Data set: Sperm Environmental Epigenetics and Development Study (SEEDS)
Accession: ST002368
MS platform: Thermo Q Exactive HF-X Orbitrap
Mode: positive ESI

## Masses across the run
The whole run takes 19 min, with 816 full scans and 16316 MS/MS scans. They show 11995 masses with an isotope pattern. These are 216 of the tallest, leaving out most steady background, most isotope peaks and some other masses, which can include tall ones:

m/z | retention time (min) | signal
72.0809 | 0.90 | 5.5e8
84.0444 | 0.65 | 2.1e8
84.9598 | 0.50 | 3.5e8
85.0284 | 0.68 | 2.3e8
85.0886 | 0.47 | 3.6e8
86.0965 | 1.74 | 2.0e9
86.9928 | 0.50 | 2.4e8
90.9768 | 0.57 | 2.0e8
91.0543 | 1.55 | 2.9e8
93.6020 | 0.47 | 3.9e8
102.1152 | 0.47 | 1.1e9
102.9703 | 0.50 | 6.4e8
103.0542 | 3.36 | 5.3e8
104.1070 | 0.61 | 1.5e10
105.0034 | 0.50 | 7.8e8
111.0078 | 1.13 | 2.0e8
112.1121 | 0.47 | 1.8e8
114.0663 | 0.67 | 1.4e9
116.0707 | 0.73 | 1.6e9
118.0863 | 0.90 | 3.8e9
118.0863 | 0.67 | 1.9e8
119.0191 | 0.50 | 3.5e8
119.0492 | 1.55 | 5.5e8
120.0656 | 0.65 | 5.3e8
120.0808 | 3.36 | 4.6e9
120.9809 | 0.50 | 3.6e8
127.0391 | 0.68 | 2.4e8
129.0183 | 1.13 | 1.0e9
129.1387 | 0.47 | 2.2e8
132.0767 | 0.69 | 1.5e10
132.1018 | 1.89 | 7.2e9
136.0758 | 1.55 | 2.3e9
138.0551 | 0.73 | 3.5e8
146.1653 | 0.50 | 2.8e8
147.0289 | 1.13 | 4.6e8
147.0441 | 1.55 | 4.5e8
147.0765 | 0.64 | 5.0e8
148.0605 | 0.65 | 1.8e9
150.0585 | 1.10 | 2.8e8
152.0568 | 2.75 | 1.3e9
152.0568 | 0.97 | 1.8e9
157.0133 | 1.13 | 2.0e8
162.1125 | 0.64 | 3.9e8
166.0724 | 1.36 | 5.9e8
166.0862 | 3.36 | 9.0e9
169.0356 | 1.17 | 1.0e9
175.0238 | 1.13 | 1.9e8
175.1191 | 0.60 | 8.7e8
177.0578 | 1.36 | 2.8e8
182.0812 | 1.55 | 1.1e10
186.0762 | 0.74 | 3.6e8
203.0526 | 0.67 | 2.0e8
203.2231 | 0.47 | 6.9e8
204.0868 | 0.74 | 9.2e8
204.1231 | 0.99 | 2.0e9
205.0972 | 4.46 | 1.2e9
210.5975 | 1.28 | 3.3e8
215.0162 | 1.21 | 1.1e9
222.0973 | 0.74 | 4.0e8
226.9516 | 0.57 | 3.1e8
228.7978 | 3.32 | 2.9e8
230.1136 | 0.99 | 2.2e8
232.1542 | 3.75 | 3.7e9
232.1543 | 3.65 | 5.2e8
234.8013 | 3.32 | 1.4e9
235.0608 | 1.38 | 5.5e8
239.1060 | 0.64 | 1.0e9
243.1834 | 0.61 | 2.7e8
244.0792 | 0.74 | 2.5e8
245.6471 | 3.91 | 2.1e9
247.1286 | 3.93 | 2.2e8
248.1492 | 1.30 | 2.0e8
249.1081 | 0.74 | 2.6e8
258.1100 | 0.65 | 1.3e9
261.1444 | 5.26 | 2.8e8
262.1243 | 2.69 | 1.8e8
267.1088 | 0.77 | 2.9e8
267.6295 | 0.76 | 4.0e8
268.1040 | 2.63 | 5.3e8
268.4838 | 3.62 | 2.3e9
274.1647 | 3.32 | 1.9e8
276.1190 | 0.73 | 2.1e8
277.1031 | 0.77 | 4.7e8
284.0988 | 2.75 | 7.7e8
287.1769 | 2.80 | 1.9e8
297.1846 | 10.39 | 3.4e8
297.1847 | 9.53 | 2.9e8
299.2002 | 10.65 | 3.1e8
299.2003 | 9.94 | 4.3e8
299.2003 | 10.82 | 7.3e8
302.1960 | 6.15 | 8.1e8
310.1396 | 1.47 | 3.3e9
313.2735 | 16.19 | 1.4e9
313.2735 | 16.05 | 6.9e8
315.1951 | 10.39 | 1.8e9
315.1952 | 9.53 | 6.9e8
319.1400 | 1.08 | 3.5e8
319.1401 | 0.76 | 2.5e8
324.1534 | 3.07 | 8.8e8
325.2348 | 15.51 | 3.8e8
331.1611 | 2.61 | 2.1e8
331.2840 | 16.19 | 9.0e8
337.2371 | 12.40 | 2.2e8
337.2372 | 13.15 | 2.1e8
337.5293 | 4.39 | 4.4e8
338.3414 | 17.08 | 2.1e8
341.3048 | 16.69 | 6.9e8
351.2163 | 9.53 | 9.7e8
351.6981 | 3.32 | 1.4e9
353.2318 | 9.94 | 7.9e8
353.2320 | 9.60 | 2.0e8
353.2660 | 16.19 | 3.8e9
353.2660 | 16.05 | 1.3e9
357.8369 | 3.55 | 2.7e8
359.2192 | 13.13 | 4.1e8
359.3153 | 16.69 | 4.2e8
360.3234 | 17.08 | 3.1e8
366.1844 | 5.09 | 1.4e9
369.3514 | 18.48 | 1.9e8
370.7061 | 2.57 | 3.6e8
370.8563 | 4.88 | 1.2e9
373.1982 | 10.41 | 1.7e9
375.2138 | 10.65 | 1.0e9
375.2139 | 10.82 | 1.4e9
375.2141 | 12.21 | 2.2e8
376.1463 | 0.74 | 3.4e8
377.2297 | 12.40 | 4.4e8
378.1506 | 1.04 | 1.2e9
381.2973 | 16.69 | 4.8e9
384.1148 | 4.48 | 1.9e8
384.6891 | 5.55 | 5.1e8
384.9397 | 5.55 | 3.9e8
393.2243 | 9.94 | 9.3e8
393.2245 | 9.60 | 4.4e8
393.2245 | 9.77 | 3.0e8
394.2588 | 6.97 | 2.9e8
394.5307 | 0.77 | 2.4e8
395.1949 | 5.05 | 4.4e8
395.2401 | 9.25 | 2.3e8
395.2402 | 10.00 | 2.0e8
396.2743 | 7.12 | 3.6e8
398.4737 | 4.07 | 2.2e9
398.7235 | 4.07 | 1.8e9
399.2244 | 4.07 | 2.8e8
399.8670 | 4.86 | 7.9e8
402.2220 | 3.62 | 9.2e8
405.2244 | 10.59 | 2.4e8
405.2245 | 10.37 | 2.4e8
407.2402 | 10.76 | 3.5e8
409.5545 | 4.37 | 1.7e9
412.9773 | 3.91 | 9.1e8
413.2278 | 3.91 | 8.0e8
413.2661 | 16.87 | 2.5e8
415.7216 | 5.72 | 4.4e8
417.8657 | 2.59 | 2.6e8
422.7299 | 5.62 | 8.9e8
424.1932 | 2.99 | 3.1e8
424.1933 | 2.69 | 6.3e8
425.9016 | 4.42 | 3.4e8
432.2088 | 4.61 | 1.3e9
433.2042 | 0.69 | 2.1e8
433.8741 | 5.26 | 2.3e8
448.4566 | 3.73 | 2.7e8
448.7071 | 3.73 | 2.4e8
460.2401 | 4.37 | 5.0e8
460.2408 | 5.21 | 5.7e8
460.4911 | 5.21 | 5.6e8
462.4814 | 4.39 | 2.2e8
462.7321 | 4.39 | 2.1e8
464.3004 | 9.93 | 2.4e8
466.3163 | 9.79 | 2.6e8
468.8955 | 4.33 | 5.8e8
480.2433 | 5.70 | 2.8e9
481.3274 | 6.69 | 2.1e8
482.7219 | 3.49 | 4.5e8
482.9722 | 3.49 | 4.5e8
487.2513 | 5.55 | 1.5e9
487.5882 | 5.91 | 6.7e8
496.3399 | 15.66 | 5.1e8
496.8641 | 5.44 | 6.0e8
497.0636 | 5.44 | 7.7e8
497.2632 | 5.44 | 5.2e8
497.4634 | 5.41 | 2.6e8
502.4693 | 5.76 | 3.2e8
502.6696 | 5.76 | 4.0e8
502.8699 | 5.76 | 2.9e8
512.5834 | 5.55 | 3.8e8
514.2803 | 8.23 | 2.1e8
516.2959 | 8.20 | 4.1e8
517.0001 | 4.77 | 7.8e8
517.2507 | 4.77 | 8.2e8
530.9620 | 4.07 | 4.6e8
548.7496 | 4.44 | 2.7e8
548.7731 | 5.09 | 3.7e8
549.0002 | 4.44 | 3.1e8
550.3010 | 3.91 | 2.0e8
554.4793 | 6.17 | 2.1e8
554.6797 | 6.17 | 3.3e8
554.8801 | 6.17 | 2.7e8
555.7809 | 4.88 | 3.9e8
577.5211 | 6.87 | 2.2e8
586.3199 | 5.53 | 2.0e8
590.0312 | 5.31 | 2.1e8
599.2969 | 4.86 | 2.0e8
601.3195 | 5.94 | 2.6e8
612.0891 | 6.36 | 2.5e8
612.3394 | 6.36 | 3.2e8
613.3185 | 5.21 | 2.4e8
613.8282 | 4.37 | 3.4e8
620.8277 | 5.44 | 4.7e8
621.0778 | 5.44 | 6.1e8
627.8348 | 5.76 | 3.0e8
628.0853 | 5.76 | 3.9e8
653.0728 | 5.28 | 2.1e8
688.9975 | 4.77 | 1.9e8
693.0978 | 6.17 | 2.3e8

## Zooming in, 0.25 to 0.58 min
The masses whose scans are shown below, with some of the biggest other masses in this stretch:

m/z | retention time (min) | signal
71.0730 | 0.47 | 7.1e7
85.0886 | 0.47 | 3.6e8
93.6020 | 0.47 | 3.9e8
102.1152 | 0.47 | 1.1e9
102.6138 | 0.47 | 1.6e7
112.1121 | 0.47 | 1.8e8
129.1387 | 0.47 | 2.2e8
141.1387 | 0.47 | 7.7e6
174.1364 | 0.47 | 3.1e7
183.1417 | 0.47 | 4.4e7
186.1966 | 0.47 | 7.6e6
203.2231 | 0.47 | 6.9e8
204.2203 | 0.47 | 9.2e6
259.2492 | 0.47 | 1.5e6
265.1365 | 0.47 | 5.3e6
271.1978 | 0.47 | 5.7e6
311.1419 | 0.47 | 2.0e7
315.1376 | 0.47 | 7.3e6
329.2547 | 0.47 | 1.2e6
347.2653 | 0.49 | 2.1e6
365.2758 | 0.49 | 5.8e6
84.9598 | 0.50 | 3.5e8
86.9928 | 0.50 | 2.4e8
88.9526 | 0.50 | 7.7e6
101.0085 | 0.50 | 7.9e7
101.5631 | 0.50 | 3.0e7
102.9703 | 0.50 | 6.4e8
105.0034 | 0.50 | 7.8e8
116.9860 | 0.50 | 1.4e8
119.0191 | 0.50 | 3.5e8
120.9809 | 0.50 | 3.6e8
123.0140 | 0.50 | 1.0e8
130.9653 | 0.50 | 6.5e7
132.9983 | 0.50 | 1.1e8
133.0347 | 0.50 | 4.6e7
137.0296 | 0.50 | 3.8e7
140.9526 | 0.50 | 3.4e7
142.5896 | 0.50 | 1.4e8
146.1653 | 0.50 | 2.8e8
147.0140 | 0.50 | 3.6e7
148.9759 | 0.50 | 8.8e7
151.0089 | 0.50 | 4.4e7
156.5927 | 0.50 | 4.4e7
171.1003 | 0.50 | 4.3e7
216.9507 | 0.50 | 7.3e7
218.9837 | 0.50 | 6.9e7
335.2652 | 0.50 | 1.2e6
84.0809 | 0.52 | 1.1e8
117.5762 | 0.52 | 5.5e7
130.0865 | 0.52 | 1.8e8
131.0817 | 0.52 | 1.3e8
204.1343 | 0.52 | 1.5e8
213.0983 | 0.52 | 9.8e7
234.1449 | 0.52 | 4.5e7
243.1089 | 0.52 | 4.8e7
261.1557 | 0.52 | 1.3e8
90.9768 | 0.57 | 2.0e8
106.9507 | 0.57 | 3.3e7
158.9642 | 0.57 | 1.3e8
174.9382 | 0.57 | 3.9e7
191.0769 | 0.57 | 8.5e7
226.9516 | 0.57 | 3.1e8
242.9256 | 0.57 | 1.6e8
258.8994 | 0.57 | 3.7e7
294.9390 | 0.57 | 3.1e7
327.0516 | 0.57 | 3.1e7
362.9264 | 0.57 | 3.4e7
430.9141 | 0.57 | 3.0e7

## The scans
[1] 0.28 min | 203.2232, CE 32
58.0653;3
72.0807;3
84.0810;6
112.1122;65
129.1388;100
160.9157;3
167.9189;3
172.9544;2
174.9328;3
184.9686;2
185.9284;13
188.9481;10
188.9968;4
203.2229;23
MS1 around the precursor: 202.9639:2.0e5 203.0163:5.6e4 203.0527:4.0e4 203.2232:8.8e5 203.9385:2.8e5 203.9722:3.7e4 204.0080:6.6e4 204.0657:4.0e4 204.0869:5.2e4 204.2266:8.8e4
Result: Putatively Spermine (C10H26N4, [M+H]+): NCCCNCCCCNCCCN.
Peaks:
58.0653 C3H8N+
72.0807 C4H10N+
84.0810 C5H10N+
129.1388 C7H17N2+ from *CCCCNCCCN
203.2229 precursor

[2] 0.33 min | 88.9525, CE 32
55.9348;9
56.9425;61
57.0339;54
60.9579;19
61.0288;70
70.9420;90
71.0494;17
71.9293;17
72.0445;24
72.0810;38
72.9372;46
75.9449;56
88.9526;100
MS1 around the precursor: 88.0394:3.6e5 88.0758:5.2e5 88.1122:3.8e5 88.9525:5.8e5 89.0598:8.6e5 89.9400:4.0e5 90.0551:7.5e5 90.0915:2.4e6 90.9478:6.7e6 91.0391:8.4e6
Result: Reads as inorganic or metal-containing ion. This scan alone may not settle the call. (p = 0.78) The spectrum may be mixed.

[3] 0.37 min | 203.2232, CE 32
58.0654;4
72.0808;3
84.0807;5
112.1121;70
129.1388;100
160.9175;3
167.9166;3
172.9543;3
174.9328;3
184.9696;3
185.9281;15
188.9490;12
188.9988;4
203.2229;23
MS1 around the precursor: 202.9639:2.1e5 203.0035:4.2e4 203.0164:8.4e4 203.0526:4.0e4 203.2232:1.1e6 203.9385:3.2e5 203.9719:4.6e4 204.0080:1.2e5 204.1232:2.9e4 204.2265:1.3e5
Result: Spermine, C10H26N4, [M+H]+, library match (level 2). SMILES NCCCNCCCCNCCCN No standard was run, so an isomer is possible.
Peaks:
58.0654 C3H8N+
72.0808 C4H10N+
84.0807 C5H10N+
129.1388 C7H17N2+ from *CCCCNCCCN
203.2229 precursor

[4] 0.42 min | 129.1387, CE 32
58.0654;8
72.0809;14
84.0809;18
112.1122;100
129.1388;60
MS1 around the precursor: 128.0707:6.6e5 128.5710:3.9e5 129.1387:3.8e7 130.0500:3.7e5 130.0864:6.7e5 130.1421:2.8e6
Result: The ion is C7H17N2+. May be an in-source fragment. (p = 1.00).
Peaks:
58.0654 C3H8N+
72.0809 C4H10N+
84.0809 C5H10N+
112.1122 C7H14N+
129.1388 precursor

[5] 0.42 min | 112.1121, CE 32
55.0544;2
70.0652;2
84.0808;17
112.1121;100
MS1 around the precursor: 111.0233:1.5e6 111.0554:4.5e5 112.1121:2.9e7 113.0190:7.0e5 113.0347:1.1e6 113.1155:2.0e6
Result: Appears at about the same time as scan 4, whose fragments include this mass, so it may be a piece formed before the scan. Without that clue: The ion is C7H14N+. May be an in-source fragment. (p = 1.00).
Peaks:
55.0544 C4H7+
70.0652 C4H8N+
84.0808 C5H10N+
112.1121 precursor

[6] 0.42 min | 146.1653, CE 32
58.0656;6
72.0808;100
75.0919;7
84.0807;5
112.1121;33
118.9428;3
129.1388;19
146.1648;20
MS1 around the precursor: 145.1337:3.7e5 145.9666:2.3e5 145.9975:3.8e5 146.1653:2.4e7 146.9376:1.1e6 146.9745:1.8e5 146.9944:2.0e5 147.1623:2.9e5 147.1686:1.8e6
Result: [M+H]+, C7H19N3, NCCCCNCCCN, spermidine [level 2] No standard was run, so an isomer is possible.
Peaks:
58.0656 C3H8N+
72.0808 C4H10N+ from *CCCCN
75.0919 C3H11N2+
129.1388 C7H17N2+
146.1648 precursor

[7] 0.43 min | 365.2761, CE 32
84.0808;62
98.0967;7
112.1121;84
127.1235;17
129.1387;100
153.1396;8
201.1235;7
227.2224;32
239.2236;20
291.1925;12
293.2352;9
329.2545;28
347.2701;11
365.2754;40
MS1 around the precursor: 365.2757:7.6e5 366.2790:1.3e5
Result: C16H37N4O5+; most likely C16H36N4O5 as [M+H]+. No structure assigned. (p = 0.99).
Peaks:
84.0808 C5H10N+
98.0967 C6H12N+
112.1121 C7H14N+
127.1235 C7H15N2+
129.1387 C7H17N2+
153.1396 C9H17N2+
227.2224 C12H27N4+
239.2236 C13H27N4+
291.1925 C13H27N2O5+
329.2545 C16H33N4O3+
365.2754 precursor

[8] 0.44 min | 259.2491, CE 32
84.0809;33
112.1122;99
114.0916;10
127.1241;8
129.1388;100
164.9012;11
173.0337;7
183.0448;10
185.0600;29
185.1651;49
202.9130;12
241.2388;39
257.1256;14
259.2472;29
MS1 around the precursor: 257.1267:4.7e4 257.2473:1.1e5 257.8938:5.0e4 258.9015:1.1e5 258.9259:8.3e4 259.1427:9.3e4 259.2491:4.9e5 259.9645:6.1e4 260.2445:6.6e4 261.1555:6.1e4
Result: C13H31N4O+; most likely C13H30N4O as [M+H]+. No structure assigned. (p = 0.92).
Candidates for C13H30N4O [M+H]+, with the chance of each:
CC(=O)CNCCCNCCCCNCCCN (0.44)
N-[3-[4-(3-aminopropylamino)butylamino]propyl]propanamide, CCC(=O)NCCCNCCCCNCCCN (in silico) (0.04)
not listed (0.52)
Peaks:
84.0809 C5H10N+
112.1122 C7H14N+
114.0916 C6H12NO+
127.1241 C7H15N2+
129.1388 C7H17N2+
185.1651 C10H21N2O+
241.2388 C13H29N4+
259.2472 precursor

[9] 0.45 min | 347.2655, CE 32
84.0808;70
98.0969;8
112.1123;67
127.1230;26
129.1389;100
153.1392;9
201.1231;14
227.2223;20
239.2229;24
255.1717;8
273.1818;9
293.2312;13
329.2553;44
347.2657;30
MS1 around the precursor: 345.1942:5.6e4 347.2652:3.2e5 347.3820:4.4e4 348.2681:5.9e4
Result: Appears at about the same time as scan 7, and the two masses fit one molecule, C16H36N4O5, as [M+H]+ there and [M+H-H2O]+ here. So this ion is probably C16H35N4O4+.
Candidates for C16H34N4O4 [M+H]+, with the chance of each:
OCC(O)C(O)C(O)C1=NCCCNCCCCNCCCNC1 (in silico) (0.15)
not listed (0.85)
Peaks:
84.0808 C5H10N+
98.0969 C6H12N+
112.1123 C7H14N+
127.1230 C7H15N2+
129.1389 C7H17N2+
153.1392 C9H17N2+
201.1231 C9H17N2O3+
227.2223 C12H27N4+
239.2229 C13H27N4+
273.1818 C13H25N2O4+
329.2553 C16H33N4O3+
347.2657 precursor

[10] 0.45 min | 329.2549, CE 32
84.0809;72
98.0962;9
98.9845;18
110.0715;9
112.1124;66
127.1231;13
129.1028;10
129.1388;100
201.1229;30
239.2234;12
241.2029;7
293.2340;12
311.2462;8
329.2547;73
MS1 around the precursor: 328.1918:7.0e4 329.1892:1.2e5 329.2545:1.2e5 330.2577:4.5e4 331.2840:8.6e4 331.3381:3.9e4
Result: Comes out with scan 7, and the two masses fit one molecule, C16H36N4O5, as [M+H]+ there and [M+H-2H2O]+ here. That would make the ion C16H33N4O3+.
Peaks:
84.0809 C5H10N+
98.0962 C6H12N+
110.0715 C5H8N3+
112.1124 C7H14N+
127.1231 C7H15N2+
129.1028 C6H13N2O+
129.1388 C7H17N2+
201.1229 C9H17N2O3+
239.2234 C13H27N4+
241.2029 C12H25N4O+
293.2340 C16H29N4O+
329.2547 precursor

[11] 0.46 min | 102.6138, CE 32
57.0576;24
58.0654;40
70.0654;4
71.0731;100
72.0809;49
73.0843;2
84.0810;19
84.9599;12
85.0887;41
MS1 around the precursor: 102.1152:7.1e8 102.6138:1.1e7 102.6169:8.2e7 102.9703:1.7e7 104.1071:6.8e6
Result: No confident match or formula. The spectrum may be mixed.

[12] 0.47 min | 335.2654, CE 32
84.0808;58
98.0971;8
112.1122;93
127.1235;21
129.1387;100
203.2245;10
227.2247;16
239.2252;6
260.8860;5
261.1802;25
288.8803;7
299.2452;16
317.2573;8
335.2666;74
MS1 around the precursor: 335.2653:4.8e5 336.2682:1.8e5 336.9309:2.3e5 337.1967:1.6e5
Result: C15H35N4O4+; most likely C15H34N4O4 as [M+H]+. No structure assigned. (p = 0.88).
Candidates for C15H34N4O4 [M+H]+, with the chance of each:
NCCCNCCCCNCCCNC1OCC(O)C(O)C1O (in silico) (0.06)
NCCCNCCCCNCCCNC1OC(CO)C(O)C1O (in silico) (0.06)
not listed (0.88)
Peaks:
84.0808 C5H10N+
98.0971 C6H12N+
112.1122 C7H14N+
127.1235 C7H15N2+
129.1387 C7H17N2+
261.1802 C12H25N2O4+
299.2452 C15H31N4O2+
335.2666 precursor

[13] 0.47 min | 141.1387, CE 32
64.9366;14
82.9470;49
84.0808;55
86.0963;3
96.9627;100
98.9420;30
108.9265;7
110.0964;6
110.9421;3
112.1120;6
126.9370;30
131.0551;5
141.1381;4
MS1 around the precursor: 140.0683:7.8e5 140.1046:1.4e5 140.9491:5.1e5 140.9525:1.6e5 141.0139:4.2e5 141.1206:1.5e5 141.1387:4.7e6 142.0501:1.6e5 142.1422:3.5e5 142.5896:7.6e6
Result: Tentative composition C8H17N2+. Much of the strong signal is not assigned to this ion.

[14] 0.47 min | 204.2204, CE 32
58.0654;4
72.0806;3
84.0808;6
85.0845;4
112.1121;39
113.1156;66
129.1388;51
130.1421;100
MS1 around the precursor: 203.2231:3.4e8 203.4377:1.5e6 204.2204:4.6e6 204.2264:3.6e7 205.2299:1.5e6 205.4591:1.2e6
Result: By mass alone: 129.1388 C7H17N2+. The spectrum may be mixed.

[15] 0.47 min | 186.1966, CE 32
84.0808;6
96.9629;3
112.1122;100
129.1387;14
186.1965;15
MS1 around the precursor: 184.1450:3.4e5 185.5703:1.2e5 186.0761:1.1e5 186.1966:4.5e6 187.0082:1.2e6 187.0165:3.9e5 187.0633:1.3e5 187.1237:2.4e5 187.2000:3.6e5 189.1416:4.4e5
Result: C10H24N3+; most likely C10H23N3 as [M+H]+. No structure assigned. (p = 0.86).
Peaks:
84.0808 C5H10N+
112.1122 C7H14N+
129.1387 C7H17N2+
186.1965 precursor

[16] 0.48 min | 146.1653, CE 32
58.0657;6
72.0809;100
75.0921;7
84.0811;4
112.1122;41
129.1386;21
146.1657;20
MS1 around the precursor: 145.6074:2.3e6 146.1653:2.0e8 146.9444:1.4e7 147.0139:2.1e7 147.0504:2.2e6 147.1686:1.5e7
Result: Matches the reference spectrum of spermidine. Formula C7H19N3, ion [M+H]+, structure NCCCCNCCCN.
Peaks:
58.0657 C3H8N+
72.0809 C4H10N+ from *CCCCN
75.0921 C3H11N2+
129.1386 C7H17N2+
146.1657 precursor

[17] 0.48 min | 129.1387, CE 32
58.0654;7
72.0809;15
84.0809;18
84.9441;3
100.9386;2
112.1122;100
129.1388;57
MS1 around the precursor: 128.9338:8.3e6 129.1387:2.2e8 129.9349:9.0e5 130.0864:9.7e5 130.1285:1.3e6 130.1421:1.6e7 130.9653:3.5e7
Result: Comes out with scan 6, and together they fit one molecule, C7H19N3, as [M+H]+ there and [M+H-NH3]+ here. The ion is then C7H17N2+.
Peaks:
58.0654 C3H8N+
72.0809 C4H10N+
84.0809 C5H10N+
112.1122 C7H14N+
129.1388 precursor

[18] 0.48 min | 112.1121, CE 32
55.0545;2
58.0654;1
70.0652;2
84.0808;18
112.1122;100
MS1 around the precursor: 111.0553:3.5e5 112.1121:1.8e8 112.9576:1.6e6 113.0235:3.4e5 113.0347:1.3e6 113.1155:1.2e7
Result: Appears at about the same time as scan 4, whose fragments include this mass, so it may be a piece broken off in the ion source. Going by this scan only: The ion is C7H14N+. May be an in-source fragment. (p = 1.00).
Peaks:
55.0545 C4H7+
70.0652 C4H8N+
84.0808 C5H10N+
112.1122 precursor

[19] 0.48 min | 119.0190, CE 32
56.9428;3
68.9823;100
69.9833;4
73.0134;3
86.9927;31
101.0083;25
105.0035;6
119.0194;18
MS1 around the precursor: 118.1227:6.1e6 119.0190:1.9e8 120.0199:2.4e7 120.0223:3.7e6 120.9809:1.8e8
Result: Likely magnesium adduct ion: MgC2H7O4+. (p = 0.95)

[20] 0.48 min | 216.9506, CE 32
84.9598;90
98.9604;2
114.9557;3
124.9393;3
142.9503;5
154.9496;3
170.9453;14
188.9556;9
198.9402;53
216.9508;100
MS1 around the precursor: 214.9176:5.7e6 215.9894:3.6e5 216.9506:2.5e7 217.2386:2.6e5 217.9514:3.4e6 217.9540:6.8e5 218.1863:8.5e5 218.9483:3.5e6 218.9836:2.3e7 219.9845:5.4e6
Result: Reads as inorganic or metal-containing ion. (p = 0.80)

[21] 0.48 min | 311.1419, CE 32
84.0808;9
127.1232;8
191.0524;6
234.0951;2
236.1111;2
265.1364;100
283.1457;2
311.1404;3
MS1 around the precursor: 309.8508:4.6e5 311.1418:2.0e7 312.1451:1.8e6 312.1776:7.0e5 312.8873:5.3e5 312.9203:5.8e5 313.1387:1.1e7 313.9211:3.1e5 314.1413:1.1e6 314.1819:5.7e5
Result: Neutral losses: CH2O2 to 265.1364. Ranked ion formulas (unconfirmed): C15H23N2O3S+ 0.58; C17H24ClO3+ 0.13. Top candidate: [M+H]+ of C15H22N2O3S. Under C15H23N2O3S+: fragments: 265.1364 C14H21N2OS+, 191.0524 C11H11OS+, 127.1232 C7H15N2+, 84.0808 C5H10N+.

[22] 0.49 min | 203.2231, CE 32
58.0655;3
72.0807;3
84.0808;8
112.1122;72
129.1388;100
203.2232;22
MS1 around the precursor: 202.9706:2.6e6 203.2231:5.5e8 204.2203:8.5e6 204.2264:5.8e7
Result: C10H27N4+; most likely C10H26N4 as [M+H]+. No structure assigned. (p = 1.00).
Peaks:
84.0808 C5H10N+
129.1388 C7H17N2+
203.2232 precursor

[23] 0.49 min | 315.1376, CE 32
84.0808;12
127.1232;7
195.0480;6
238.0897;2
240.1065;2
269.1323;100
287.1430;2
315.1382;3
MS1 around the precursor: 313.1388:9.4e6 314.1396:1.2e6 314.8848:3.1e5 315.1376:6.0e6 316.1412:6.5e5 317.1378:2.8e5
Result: Tentative composition C14H23N2O4S+. (p = 0.51).
Peaks:
84.0808 C5H10N+
127.1232 C7H15N2+
195.0480 C10H11O2S+
269.1323 C13H21N2O2S+
315.1382 precursor

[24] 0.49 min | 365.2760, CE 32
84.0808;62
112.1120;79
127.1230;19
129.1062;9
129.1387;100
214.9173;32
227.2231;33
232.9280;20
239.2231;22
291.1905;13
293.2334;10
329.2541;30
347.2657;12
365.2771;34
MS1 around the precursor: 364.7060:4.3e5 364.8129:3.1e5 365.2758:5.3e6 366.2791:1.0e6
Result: C16H37N4O5+; most likely C16H36N4O5 as [M+H]+. No structure assigned. (p = 0.96).
Peaks:
84.0808 C5H10N+
112.1120 C7H14N+
127.1230 C7H15N2+
129.1387 C7H17N2+
227.2231 C12H27N4+
239.2231 C13H27N4+
329.2541 C16H33N4O3+
347.2657 C16H35N4O4+
365.2771 precursor

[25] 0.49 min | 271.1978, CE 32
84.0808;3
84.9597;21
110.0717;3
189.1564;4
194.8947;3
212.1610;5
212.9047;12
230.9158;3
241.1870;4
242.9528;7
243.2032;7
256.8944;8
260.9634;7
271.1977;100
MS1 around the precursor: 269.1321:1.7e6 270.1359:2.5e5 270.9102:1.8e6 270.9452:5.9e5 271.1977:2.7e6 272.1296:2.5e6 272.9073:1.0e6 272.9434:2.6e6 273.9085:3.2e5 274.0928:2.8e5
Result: Neutral losses: CO to 243.2032, CH2O to 241.1870.

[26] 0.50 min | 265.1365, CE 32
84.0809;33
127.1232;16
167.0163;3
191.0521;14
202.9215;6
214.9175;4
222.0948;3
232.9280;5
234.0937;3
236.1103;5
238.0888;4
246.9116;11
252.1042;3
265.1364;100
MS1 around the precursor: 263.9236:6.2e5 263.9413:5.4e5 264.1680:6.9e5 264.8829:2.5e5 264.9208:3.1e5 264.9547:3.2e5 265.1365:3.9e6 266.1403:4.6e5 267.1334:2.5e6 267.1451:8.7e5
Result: By mass alone: 127.1232 C7H15N2+, 84.0809 C5H10N+. Ranked ion formulas (unconfirmed): C14H21N2OS+ 0.39.

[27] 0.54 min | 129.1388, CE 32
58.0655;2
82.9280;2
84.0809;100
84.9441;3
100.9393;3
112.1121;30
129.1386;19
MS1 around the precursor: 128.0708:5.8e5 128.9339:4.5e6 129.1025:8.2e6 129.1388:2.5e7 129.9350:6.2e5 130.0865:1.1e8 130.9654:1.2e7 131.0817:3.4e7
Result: Appears at about the same time as scan 6, and together they fit one molecule, C7H19N3, as [M+H]+ there and [M+H-NH3]+ here. That would make the ion C7H17N2+.
Peaks:
84.0809 C5H10N+
112.1121 C7H14N+
129.1386 precursor

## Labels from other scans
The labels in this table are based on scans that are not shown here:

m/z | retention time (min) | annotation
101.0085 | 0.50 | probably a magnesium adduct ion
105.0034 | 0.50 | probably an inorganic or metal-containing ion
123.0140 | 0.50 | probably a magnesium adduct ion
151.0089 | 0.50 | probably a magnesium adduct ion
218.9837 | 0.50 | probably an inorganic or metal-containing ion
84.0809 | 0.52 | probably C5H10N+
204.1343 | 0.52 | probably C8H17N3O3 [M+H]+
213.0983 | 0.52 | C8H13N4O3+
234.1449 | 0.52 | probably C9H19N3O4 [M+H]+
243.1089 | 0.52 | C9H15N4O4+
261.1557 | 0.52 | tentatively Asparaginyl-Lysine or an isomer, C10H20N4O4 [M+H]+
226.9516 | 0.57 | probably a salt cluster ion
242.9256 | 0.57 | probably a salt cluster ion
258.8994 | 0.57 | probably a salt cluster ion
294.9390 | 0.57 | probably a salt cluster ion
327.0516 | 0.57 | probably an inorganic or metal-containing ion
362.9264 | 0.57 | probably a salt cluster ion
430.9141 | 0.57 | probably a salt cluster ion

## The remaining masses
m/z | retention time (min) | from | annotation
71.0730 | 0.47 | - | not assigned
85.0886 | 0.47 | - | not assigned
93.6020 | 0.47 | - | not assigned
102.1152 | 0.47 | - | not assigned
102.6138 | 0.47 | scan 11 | not assigned
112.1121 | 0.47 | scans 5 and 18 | C7H14N+
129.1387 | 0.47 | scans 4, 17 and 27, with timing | probably [M+H-NH3]+ of the molecule that gives 146.1653 (putatively spermidine)
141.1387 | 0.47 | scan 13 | tentatively C8H17N2+ (the spectrum may be mixed)
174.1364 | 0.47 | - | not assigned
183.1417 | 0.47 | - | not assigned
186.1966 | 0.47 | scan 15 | probably C10H23N3 [M+H]+
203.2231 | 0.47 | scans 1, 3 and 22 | putatively Spermine, C10H26N4 [M+H]+
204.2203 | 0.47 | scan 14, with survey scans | probably an isotope peak of 203.2231
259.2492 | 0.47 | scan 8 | probably C13H30N4O [M+H]+
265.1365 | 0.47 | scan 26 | not assigned
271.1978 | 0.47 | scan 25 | not assigned
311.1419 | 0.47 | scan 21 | not assigned
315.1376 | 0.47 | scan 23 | tentatively C14H23N2O4S+
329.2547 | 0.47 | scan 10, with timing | probably [M+H-2H2O]+ of the molecule that gives 365.2758 (C16H36N4O5)
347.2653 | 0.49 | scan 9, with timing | probably [M+H-H2O]+ of the molecule that gives 365.2758 (C16H36N4O5)
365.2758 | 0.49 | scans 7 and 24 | probably C16H36N4O5 [M+H]+
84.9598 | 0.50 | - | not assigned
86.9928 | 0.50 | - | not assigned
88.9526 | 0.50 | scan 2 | probably an inorganic or metal-containing ion
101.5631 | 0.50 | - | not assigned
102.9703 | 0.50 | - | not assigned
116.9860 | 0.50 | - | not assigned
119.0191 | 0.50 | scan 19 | probably a magnesium adduct ion
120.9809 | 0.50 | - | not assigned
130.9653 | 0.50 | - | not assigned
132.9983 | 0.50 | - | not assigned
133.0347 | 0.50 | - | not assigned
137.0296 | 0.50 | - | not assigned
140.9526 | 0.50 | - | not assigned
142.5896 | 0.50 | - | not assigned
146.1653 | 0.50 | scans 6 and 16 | putatively spermidine, C7H19N3 [M+H]+
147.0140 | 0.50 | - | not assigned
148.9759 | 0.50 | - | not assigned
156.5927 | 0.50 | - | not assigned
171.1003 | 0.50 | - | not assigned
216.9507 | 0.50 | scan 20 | probably an inorganic or metal-containing ion
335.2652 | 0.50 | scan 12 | probably C15H34N4O4 [M+H]+
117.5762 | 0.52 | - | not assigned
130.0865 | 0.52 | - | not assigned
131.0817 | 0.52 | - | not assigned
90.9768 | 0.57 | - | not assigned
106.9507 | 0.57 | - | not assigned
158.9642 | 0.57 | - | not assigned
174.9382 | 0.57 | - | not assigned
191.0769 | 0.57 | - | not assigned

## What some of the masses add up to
- At 0.49 min, 3 masses probably come from one molecule, C16H36N4O5: 365.2758 [M+H]+, 347.2653 [M+H-H2O]+ and 329.2547 [M+H-2H2O]+.
- At 0.50 min, 2 masses probably come from one molecule, putatively spermidine (C7H19N3): 146.1653 [M+H]+ and 129.1387 [M+H-NH3]+.